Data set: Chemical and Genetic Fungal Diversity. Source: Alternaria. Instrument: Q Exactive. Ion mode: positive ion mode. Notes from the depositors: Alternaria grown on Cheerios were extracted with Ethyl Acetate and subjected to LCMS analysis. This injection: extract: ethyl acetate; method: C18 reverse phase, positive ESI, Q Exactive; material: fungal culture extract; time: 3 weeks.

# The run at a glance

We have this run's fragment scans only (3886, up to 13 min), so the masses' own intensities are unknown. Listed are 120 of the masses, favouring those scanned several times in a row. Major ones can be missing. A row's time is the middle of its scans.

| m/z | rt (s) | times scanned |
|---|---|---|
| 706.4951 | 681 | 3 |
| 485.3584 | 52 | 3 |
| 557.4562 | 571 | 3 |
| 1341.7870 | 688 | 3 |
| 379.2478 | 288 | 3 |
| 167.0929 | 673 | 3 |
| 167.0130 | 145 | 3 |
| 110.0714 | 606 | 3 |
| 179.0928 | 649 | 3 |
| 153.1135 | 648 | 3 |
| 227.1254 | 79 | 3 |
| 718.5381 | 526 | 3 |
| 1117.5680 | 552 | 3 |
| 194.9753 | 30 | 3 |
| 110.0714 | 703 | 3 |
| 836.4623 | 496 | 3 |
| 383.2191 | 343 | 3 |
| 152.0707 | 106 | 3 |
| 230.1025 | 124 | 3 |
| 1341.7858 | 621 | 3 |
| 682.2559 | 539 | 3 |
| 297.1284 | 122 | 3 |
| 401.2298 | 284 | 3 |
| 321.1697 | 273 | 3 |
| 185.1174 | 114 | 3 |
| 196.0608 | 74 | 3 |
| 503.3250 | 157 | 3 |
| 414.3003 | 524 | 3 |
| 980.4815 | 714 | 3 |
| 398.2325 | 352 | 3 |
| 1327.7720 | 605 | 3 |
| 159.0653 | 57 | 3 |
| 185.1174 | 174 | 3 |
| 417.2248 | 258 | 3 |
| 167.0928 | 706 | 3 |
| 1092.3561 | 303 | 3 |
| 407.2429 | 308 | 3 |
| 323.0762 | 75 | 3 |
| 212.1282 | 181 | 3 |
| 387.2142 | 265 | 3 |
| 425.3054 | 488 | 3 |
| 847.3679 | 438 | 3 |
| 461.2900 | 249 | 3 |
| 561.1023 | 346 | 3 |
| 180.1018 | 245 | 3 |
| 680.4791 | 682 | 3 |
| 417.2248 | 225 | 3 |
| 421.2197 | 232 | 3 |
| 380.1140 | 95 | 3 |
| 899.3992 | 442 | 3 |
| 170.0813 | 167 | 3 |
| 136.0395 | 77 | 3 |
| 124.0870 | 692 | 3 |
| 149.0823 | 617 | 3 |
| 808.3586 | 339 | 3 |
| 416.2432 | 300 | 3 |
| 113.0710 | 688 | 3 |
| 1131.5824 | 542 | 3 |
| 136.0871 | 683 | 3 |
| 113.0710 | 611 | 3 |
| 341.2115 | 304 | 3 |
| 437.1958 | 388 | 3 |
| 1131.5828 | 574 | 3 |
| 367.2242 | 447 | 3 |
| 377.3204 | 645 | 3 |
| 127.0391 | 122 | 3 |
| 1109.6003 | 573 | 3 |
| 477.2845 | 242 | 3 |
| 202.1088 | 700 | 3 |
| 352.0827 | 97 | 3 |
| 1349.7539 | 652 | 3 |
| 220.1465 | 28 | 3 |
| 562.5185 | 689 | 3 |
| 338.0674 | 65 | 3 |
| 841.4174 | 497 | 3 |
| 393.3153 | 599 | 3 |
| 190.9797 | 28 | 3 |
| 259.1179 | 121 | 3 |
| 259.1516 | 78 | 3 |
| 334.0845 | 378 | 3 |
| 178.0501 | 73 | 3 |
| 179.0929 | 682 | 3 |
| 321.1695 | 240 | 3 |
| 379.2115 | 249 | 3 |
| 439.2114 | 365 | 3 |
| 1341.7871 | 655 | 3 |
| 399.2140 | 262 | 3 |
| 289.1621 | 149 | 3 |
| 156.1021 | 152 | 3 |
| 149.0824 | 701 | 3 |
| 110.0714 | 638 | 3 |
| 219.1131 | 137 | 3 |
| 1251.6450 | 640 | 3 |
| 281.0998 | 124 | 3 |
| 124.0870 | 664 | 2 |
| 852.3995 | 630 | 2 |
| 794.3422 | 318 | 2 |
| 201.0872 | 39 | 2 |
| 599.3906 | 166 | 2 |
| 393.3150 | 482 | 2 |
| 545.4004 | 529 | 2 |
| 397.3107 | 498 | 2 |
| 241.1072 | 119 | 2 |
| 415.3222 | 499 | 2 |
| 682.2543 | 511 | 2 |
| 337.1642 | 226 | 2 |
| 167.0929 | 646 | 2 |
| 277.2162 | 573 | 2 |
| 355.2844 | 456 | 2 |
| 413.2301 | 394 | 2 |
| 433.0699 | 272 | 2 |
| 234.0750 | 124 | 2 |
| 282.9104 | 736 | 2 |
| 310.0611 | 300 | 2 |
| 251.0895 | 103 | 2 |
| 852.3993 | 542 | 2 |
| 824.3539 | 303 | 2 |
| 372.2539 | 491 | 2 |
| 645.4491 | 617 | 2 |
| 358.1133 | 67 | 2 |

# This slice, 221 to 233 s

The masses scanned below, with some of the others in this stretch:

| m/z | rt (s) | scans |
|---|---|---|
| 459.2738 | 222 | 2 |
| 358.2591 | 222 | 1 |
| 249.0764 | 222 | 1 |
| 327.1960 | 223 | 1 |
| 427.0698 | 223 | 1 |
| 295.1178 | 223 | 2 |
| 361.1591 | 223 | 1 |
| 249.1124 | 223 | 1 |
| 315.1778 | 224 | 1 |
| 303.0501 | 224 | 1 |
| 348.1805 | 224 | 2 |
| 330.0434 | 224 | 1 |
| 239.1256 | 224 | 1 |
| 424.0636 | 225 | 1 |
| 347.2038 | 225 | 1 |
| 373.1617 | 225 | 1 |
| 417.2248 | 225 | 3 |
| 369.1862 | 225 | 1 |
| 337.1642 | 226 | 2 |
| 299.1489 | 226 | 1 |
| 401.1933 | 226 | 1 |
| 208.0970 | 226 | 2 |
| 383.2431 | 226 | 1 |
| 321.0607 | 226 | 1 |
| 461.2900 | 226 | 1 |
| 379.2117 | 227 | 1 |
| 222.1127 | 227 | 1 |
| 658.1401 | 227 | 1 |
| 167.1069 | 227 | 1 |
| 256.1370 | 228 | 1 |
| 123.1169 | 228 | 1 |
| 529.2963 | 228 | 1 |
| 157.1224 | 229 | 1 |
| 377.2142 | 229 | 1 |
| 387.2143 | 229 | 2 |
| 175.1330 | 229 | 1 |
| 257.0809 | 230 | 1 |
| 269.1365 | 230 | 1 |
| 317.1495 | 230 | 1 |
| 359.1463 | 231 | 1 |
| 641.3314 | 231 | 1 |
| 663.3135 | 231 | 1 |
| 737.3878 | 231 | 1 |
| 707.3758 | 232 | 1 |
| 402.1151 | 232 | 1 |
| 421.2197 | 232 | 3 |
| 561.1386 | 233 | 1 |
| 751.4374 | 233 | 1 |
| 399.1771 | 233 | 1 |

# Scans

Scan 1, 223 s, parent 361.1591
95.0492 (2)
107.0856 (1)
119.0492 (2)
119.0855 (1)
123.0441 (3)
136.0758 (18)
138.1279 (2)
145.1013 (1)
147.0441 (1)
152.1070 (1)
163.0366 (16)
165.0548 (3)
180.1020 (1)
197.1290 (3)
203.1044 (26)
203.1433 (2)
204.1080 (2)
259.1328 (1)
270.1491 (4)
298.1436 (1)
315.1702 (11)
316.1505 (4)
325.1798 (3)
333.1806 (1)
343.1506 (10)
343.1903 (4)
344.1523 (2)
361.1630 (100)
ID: Small ions: 145.1013 C11H13+, 138.1279 C9H16N+, 136.0758 C8H10NO+, 123.0441 C7H7O2+, 95.0492 C6H7O+. Ranked ion formulas (unconfirmed): C13H26N2NaO8+, score 0.14. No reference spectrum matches.

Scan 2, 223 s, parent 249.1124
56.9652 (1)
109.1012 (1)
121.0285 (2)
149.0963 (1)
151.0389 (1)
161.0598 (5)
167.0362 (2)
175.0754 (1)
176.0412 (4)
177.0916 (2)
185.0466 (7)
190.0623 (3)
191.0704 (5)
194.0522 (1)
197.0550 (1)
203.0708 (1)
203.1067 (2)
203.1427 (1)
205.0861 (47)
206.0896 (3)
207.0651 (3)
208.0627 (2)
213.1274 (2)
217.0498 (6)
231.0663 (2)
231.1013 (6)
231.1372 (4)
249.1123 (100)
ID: Likely formula C14H16O4 ([M+H]+, ion C14H17O4+).
Fragment ions: 249.1123: C14H17O4+ (precursor); 231.1013: C14H15O3+; 207.0651: C11H11O4+; 205.0861: C12H13O3+; 203.1067: C13H15O2+; 191.0704: C11H11O3+; 161.0598: C10H9O2+; 121.0285: C7H5O2+

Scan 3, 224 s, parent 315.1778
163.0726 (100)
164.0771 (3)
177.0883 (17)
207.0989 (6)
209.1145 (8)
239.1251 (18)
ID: Ion formula probably C12H23N6O4+. Another ion of the same compound would help confirm this.
Fragment ions: 239.1251: C9H15N6O2+; 209.1145: C8H13N6O+; 163.0726: C6H7N6+

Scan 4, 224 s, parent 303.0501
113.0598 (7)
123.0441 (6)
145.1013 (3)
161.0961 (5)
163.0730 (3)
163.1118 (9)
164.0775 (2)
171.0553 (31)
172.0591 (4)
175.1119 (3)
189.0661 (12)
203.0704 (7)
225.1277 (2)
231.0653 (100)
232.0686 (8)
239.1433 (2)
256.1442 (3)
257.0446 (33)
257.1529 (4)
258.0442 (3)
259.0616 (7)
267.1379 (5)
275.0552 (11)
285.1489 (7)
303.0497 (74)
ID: Ion formula probably C15H11O7+. This scan alone may not settle the call.
Fragment ions: 303.0497: C15H11O7+ (precursor); 275.0552: C14H11O6+; 257.0446: C14H9O5+; 231.0653: C13H11O4+; 203.0704: C12H11O3+; 123.0441: C7H7O2+

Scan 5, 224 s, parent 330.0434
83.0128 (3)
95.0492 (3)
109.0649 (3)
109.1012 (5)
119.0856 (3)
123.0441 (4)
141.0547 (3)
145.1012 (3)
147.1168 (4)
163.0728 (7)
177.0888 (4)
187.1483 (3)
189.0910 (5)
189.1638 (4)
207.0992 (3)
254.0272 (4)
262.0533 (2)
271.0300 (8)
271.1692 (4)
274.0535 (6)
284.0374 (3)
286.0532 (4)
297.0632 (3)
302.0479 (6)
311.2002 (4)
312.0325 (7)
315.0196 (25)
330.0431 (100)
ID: Likely formula C16H11NO5S ([M+H]+, ion C16H12NO5S+).
Fragment ions: 330.0431: C16H12NO5S+ (precursor); 315.0196: C15H9NO5S+•; 312.0325: C16H10NO4S+; 302.0479: C15H12NO4S+; 297.0632: C16H11NO5+•; 286.0532: C15H12NO3S+; 284.0374: C15H10NO3S+; 274.0535: C14H12NO3S+; 271.0300: C14H9NO3S+•; 254.0272: C14H8NO2S+; 123.0441: C7H7O2+; 95.0492: C6H7O+; 83.0128: C4H3O2+

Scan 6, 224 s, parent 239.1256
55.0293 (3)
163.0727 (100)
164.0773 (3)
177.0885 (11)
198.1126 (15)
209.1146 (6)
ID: Ranked ion formulas (unconfirmed): C11H20NaO4+, score 0.10. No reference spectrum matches.

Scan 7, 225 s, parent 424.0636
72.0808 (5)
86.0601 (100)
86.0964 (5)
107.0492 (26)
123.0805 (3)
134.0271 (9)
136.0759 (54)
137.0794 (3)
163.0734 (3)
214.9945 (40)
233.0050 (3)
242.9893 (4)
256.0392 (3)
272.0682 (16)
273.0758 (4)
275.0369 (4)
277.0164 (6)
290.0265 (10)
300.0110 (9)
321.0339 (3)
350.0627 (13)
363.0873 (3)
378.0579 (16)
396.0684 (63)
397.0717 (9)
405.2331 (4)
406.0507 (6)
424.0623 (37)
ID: Likely formula C17H17N3O6S2 ([M+H]+, ion C17H18N3O6S2+).
Fragment ions: 424.0623: C17H18N3O6S2+ (precursor); 396.0684: C16H18N3O5S2+; 378.0579: C16H16N3O4S2+; 350.0627: C15H16N3O3S2+; 300.0110: C10H10N3O4S2+; 290.0265: C9H12N3O4S2+; 277.0164: C13H9O5S+; 136.0759: C8H10NO+; 134.0271: C4H8NO2S+; 107.0492: C7H7O+; 86.0964: C5H12N+; 86.0601: C4H8NO+; 72.0808: C4H10N+

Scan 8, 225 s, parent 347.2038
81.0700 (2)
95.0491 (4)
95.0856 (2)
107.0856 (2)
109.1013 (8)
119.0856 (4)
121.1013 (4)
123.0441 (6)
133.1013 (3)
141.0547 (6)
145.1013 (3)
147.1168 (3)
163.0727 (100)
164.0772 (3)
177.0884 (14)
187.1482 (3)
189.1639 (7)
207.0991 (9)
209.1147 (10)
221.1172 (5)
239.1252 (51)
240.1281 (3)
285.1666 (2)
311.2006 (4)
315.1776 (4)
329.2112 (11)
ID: [M+H]+ of C13H26N6O5; best candidate, uncertain: COCNc1nc(N(COC)COC)nc(N(COC)COC)n1.
Candidates for C13H26N6O5 [M+H]+, with the chance of each: 0.66 COCNc1nc(N(COC)COC)nc(N(COC)COC)n1; 0.34 something else
Fragment ions: 177.0884: C7H9N6+; 163.0727: C6H7N6+; 141.0547: C7H9O3+; 123.0441: C7H7O2+; 109.1013: C8H13+

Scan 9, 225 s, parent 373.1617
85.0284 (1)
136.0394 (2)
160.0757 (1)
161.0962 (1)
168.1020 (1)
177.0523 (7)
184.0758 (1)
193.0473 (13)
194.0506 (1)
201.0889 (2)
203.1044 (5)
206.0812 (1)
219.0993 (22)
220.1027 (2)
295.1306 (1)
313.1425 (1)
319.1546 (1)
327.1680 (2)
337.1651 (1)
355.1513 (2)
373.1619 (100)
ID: Likely formula C19H26O6 ([M+Na]+, ion C19H26NaO6+).
Fragment ions: 373.1619: C19H26NaO6+ (precursor); 355.1513: C19H24NaO5+; 319.1546: C18H23O5+; 219.0993: C11H16NaO3+; 203.1044: C11H16NaO2+; 201.0889: C11H14NaO2+; 193.0473: C8H10NaO4+; 177.0523: C8H10NaO3+

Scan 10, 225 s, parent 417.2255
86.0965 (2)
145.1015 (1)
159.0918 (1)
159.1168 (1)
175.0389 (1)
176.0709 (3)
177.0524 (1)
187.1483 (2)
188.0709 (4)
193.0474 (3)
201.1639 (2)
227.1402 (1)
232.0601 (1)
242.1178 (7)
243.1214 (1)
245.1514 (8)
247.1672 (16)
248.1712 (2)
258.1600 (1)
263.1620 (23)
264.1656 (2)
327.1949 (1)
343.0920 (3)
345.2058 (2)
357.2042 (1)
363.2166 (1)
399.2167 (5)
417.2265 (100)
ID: Likely formula C22H34O6 ([M+Na]+, ion C22H34NaO6+).
Candidates for C22H34O6 [M+Na]+, with the chance of each: 0.28 Guignardone W, COC1CC(O)C2=C(CC3C(C(C)=CCC(O)C(C)(C)O)CCC3(C)O2)C1=O; 0.08 CC=C(C)C(O)C(C)C=CC=CCCC(O)CC1=C(C)C(=O)C(O)(C(C)O)O1; 0.64 something else
Fragment ions: 417.2265: C22H34NaO6+ (precursor); 363.2166: C21H31O5+; 357.2042: C20H30NaO4+; 345.2058: C21H29O4+; 327.1949: C21H27O3+; 263.1620: C14H24NaO3+; 247.1672: C14H24NaO2+; 245.1514: C14H22NaO2+; 227.1402: C14H20NaO+; 201.1639: C15H21+; 193.0474: C8H10NaO4+; 187.1483: C14H19+; 177.0524: C8H10NaO3+; 175.0389: C10H7O3+; 159.1168: C12H15+; 145.1015: C11H13+

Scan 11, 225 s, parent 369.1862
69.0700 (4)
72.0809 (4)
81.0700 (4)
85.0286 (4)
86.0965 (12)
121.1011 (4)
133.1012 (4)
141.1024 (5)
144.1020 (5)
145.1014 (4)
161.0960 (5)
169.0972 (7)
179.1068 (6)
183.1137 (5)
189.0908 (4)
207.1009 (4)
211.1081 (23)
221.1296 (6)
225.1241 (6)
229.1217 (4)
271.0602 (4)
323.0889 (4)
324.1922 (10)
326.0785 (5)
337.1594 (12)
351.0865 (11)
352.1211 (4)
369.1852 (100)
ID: Appears at about the same time as scan 8, and the two masses fit one molecule, C13H26N6O5, as [M+H]+ there and [M+Na]+ here. Going by this scan only: Losses from the precursor: CH4O to 337.1594. Small ions: 169.0972 C8H13N2O2+, 145.1014 C11H13+, 144.1020 C7H14NO2+, 141.1024 C7H13N2O+, 133.1012 C10H13+, 121.1011 C9H13+, 86.0965 C5H12N+, 85.0286 C4H5O2+, 81.0700 C6H9+, 72.0809 C4H10N+, 69.0700 C5H9+. No confident formula. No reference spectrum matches.

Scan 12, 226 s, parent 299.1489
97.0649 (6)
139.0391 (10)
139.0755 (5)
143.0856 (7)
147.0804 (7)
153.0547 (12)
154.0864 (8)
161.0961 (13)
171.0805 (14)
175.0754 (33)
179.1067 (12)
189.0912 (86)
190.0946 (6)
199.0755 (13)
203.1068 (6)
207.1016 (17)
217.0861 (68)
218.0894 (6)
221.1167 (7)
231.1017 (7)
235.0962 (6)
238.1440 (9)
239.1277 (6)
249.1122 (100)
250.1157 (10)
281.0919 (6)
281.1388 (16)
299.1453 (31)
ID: Ion formula probably C15H23O6+. Another ion of the same compound would help confirm this.
Fragment ions: 281.1388: C15H21O5+; 249.1122: C14H17O4+; 239.1277: C13H19O4+; 235.0962: C13H15O4+; 231.1017: C14H15O3+; 221.1167: C13H17O3+; 217.0861: C13H13O3+; 207.1016: C12H15O3+; 203.1068: C13H15O2+; 199.0755: C13H11O2+; 189.0912: C12H13O2+; 179.1067: C11H15O2+; 171.0805: C12H11O+; 161.0961: C11H13O+; 153.0547: C8H9O3+; 147.0804: C10H11O+; 143.0856: C11H11+; 139.0755: C8H11O2+; 139.0391: C7H7O3+; 97.0649: C6H9O+

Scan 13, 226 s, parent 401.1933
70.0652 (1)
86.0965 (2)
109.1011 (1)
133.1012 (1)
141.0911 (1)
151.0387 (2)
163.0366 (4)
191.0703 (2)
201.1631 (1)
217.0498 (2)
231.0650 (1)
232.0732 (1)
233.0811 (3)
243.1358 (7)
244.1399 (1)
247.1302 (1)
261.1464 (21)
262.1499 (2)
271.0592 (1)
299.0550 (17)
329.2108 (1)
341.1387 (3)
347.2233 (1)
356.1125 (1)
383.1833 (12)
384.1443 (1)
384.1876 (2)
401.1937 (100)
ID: Likely formula C21H30O6 ([M+Na]+, ion C21H30NaO6+).
Candidates for C21H30O6 [M+Na]+, with the chance of each: 0.06 CC1CC(=O)C2=C(O1)OC1(C)CCC3(O)C(C)(C)C(O)CC(=O)C3(C)C1C2; 0.04 C=CC1(C)C2CC3=C(OC(C)CC3=O)OC2(C)CCC1(O)C(C)(C)C(=O)O; 0.03 CC1CC(=O)C2=C(O1)OC1(C)C(O)CC3C(C)(C)C(O)CC(=O)C3(C)C1C2; 0.87 something else
Fragment ions: 401.1937: C21H30NaO6+ (precursor); 383.1833: C21H28NaO5+; 261.1464: C14H22NaO3+; 247.1302: C13H20NaO3+; 243.1358: C14H20NaO2+; 233.0811: C13H13O4+; 217.0498: C12H9O4+; 191.0703: C11H11O3+; 163.0366: C7H8NaO3+; 151.0387: C8H7O3+

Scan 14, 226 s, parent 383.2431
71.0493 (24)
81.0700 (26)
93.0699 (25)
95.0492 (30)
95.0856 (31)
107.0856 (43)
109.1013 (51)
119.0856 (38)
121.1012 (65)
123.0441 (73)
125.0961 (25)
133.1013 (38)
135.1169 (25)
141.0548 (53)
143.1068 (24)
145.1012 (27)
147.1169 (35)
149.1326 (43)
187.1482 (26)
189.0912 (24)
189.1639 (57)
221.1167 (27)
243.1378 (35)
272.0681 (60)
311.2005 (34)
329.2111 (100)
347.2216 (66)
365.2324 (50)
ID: Level 4: C21H35O6+.
Fragment ions: 365.2324: C21H33O5+; 347.2216: C21H31O4+; 329.2111: C21H29O3+; 311.2005: C21H27O2+; 221.1167: C13H17O3+; 189.1639: C14H21+; 189.0912: C12H13O2+; 187.1482: C14H19+; 149.1326: C11H17+; 147.1169: C11H15+; 145.1012: C11H13+; 143.1068: C8H15O2+; 141.0548: C7H9O3+; 135.1169: C10H15+; 133.1013: C10H13+; 125.0961: C8H13O+; 123.0441: C7H7O2+; 121.1012: C9H13+; 119.0856: C9H11+; 109.1013: C8H13+; 107.0856: C8H11+; 95.0856: C7H11+; 95.0492: C6H7O+; 93.0699: C7H9+; 81.0700: C6H9+; 71.0493: C4H7O+

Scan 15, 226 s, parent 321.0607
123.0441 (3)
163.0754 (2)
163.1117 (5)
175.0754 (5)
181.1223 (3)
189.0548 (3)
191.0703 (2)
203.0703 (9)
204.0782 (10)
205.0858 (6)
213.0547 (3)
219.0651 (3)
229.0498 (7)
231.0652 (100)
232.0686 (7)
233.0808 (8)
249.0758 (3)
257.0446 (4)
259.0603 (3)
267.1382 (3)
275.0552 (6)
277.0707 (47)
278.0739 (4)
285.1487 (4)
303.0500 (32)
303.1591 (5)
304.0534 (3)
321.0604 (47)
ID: Ion formula C15H13O8+; adduct and structure open.
Fragment ions: 321.0604: C15H13O8+ (precursor); 303.0500: C15H11O7+; 277.0707: C14H13O6+; 275.0552: C14H11O6+; 233.0808: C13H13O4+; 231.0652: C13H11O4+; 229.0498: C13H9O4+; 205.0858: C12H13O3+; 203.0703: C12H11O3+; 175.0754: C11H11O2+

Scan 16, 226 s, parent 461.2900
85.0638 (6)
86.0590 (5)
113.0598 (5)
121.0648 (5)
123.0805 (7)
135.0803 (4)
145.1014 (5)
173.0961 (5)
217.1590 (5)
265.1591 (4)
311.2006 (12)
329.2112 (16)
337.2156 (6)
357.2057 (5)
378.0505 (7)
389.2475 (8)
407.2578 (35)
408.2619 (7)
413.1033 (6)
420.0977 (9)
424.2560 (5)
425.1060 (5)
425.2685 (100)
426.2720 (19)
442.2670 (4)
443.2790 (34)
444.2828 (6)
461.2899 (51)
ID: Likely formula C27H40O6 ([M+H]+, ion C27H41O6+). Likely class: Steroids and steroid derivatives.
Fragment ions: 461.2899: C27H41O6+ (precursor); 443.2790: C27H39O5+; 425.2685: C27H37O4+; 407.2578: C27H35O3+; 389.2475: C27H33O2+; 357.2057: C22H29O4+; 329.2112: C21H29O3+; 311.2006: C21H27O2+; 217.1590: C15H21O+; 173.0961: C12H13O+; 145.1014: C11H13+; 135.0803: C9H11O+; 123.0805: C8H11O+; 121.0648: C8H9O+; 113.0598: C6H9O2+

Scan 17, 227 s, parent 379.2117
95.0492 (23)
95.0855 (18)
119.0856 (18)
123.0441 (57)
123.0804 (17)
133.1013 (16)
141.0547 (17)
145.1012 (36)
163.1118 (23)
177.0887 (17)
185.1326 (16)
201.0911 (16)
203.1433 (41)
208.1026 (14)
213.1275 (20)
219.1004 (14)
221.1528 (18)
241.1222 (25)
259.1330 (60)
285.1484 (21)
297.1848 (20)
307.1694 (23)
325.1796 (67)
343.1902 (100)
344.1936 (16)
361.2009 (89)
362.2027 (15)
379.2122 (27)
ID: Elutes with scan 13, and the two masses fit one molecule, C21H30O6, as [M+Na]+ there and [M+H]+ here. That would make the ion C21H31O6+.
Fragment ions: 379.2122: C21H31O6+ (precursor); 361.2009: C21H29O5+; 343.1902: C21H27O4+; 325.1796: C21H25O3+; 307.1694: C21H23O2+; 297.1848: C20H25O2+; 285.1484: C18H21O3+; 259.1330: C16H19O3+; 221.1528: C14H21O2+; 213.1275: C15H17O+; 203.1433: C14H19O+; 201.0911: C13H13O2+; 185.1326: C14H17+; 163.1118: C11H15O+; 145.1012: C11H13+; 141.0547: C7H9O3+; 133.1013: C10H13+; 123.0804: C8H11O+; 123.0441: C7H7O2+; 119.0856: C9H11+; 95.0855: C7H11+; 95.0492: C6H7O+

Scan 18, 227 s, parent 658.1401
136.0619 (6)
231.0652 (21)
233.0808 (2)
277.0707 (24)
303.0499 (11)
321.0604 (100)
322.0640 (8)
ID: Ion formula probably C30H28NO16+. Another ion of the same compound would help confirm this.
Fragment ions: 321.0604: C15H13O8+; 303.0499: C15H11O7+; 277.0707: C14H13O6+; 231.0652: C13H11O4+

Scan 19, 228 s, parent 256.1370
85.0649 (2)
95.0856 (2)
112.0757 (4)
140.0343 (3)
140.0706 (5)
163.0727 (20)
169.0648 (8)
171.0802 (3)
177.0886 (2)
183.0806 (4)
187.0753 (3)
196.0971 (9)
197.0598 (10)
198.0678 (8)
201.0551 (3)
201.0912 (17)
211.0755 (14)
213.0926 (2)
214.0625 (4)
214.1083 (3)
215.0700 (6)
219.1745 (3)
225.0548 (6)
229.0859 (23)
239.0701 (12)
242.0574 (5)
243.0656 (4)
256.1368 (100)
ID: Small ions: 140.0706 C7H10NO2+, 112.0757 C6H10NO+, 95.0856 C7H11+, 85.0649 C5H9O+. No confident formula. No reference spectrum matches.

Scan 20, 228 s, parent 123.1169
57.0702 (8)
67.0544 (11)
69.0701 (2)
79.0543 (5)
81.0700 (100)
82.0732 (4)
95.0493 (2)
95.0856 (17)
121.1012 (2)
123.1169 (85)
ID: Ion formula C9H15+; adduct and structure open.
Fragment ions: 123.1169: C9H15+ (precursor); 95.0856: C7H11+; 81.0700: C6H9+; 79.0543: C6H7+; 67.0544: C5H7+; 57.0702: C4H9+

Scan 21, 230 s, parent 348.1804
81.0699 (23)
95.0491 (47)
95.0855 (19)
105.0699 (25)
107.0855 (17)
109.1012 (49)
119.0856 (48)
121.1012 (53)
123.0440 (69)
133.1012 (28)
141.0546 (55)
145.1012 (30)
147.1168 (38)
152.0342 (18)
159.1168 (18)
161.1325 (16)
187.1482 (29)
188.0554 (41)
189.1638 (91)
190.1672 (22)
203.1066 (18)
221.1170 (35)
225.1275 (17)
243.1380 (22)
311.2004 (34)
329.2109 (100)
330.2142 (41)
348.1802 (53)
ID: Likely formula C19H25NO5 ([M+H]+, ion C19H26NO5+).
Fragment ions: 348.1802: C19H26NO5+ (precursor); 243.1380: C16H19O2+; 225.1275: C16H17O+; 221.1170: C13H17O3+; 203.1066: C13H15O2+; 189.1638: C14H21+; 188.0554: C7H10NO5+; 187.1482: C14H19+; 161.1325: C12H17+; 159.1168: C12H15+; 152.0342: C7H6NO3+; 147.1168: C11H15+; 145.1012: C11H13+; 141.0546: C7H9O3+; 133.1012: C10H13+; 123.0440: C7H7O2+; 121.1012: C9H13+; 119.0856: C9H11+; 109.1012: C8H13+; 107.0855: C8H11+; 105.0699: C8H9+; 95.0855: C7H11+; 95.0491: C6H7O+; 81.0699: C6H9+

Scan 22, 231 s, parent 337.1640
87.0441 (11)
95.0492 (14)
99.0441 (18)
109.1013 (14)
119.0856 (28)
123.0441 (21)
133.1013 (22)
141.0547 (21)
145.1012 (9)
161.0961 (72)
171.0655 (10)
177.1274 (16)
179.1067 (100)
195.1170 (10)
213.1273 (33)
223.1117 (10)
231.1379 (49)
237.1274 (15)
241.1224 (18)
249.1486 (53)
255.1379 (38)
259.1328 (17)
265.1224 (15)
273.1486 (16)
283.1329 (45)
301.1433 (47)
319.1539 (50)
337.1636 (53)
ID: Ion formula C18H25O6+; adduct and structure open.
Fragment ions: 337.1636: C18H25O6+ (precursor); 319.1539: C18H23O5+; 301.1433: C18H21O4+; 283.1329: C18H19O3+; 273.1486: C17H21O3+; 265.1224: C18H17O2+; 259.1328: C16H19O3+; 255.1379: C17H19O2+; 249.1486: C15H21O3+; 241.1224: C16H17O2+; 237.1274: C17H17O+; 231.1379: C15H19O2+; 223.1117: C16H15O+; 213.1273: C15H17O+; 195.1170: C15H15+; 179.1067: C11H15O2+; 177.1274: C12H17O+; 171.0655: C8H11O4+; 161.0961: C11H13O+; 145.1012: C11H13+; 141.0547: C7H9O3+; 133.1013: C10H13+; 123.0441: C7H7O2+; 119.0856: C9H11+; 109.1013: C8H13+; 99.0441: C5H7O2+; 95.0492: C6H7O+; 87.0441: C4H7O2+

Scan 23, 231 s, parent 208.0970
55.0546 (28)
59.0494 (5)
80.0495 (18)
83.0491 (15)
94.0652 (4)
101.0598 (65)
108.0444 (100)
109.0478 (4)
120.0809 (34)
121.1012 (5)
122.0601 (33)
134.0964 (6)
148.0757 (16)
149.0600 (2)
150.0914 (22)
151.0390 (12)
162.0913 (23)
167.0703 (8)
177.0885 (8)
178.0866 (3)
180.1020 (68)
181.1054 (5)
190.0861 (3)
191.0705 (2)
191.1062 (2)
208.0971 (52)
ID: Ion formula C11H14NO3+; adduct and structure open.
Candidates, with the chance of each: 0.06 5-[2-formyl-5-(hydroxymethyl)pyrrol-1-yl]pentanoic acid, O=Cc1ccc(CO)n1CCCCC(=O)O as [M+H-H2O]+ (in silico); 0.06 CC(C)C1C(=O)OCc2ccc(C=O)n21 as [M+H]+; 0.03 CC(CC(=O)O)Cn1c(C=O)ccc1CO as [M+H-H2O]+ (in silico); 0.85 something else
Fragment ions: 208.0971: C11H14NO3+ (precursor); 180.1020: C10H14NO2+; 167.0703: C9H11O3+; 162.0913: C10H12NO+; 151.0390: C8H7O3+; 150.0914: C9H12NO+; 148.0757: C9H10NO+; 134.0964: C9H12N+; 122.0601: C7H8NO+; 121.1012: C9H13+; 120.0809: C8H10N+; 108.0444: C6H6NO+; 101.0598: C5H9O2+; 94.0652: C6H8N+; 83.0491: C5H7O+; 80.0495: C5H6N+; 59.0494: C3H7O+; 55.0546: C4H7+

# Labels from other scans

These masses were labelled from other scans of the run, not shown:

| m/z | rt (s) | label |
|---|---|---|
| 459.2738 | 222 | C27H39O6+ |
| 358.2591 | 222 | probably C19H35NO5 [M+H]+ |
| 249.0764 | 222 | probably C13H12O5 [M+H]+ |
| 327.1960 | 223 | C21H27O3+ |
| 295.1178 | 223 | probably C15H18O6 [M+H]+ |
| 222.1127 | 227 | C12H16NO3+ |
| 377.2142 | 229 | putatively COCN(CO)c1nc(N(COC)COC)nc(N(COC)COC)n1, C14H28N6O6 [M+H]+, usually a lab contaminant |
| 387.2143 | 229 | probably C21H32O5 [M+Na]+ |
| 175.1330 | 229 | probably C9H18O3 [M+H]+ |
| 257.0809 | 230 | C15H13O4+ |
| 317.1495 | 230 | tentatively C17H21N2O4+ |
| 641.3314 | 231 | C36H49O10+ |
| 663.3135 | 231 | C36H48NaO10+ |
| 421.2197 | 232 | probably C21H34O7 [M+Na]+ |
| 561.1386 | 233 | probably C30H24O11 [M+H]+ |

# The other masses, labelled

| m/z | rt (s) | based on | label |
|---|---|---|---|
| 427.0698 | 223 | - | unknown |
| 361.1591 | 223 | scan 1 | unknown |
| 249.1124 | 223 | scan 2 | probably C14H16O4 [M+H]+ |
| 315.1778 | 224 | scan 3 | tentatively C12H23N6O4+ |
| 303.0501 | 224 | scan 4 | tentatively C15H11O7+ |
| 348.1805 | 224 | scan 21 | probably C19H25NO5 [M+H]+ |
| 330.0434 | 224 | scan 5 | probably C16H11NO5S [M+H]+ |
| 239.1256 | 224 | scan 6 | unknown |
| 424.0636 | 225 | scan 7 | probably C17H17N3O6S2 [M+H]+ |
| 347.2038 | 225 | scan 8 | tentatively COCNc1nc(N(COC)COC)nc(N(COC)COC)n1, C13H26N6O5 [M+H]+, usually a lab contaminant |
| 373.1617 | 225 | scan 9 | probably C19H26O6 [M+Na]+ |
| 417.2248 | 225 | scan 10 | probably C22H34O6 [M+Na]+ |
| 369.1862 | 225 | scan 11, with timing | probably [M+Na]+ of the molecule that gives 347.2038 (tentatively COCNc1nc(N(COC)COC)nc(N(COC)COC)n1), usually a lab contaminant |
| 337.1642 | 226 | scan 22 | C18H25O6+ |
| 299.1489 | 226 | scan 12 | tentatively C15H23O6+ |
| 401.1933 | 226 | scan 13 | probably C21H30O6 [M+Na]+ |
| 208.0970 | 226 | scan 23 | C11H14NO3+ |
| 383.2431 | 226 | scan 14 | C21H35O6+ |
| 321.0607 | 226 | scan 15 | C15H13O8+ |
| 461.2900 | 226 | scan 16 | probably C27H40O6 [M+H]+ |
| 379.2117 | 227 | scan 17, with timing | probably [M+H]+ of the molecule that gives 401.1933 (C21H30O6) |
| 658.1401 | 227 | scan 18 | tentatively C30H28NO16+ |
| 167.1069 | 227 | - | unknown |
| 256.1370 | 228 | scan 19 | unknown |
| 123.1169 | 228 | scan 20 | C9H15+ |
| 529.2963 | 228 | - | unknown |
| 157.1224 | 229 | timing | probably [M+H-H2O]+ of the molecule that gives 175.1330 (C9H18O3) |
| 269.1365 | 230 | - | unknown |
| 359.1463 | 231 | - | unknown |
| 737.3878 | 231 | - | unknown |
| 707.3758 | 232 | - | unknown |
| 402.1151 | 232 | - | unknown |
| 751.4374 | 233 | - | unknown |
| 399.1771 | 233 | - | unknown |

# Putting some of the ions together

- At 225 s, 2 masses probably come from one molecule, tentatively COCNc1nc(N(COC)COC)nc(N(COC)COC)n1 (C13H26N6O5), usually a lab contaminant: 347.2038 [M+H]+ and 369.1862 [M+Na]+.
- At 226 s, 2 masses probably come from one molecule, C21H30O6: 401.1933 [M+Na]+ and 379.2117 [M+H]+.
- At 229 s, 2 masses probably come from one molecule, C9H18O3: 175.1330 [M+H]+ and 157.1224 [M+H-H2O]+.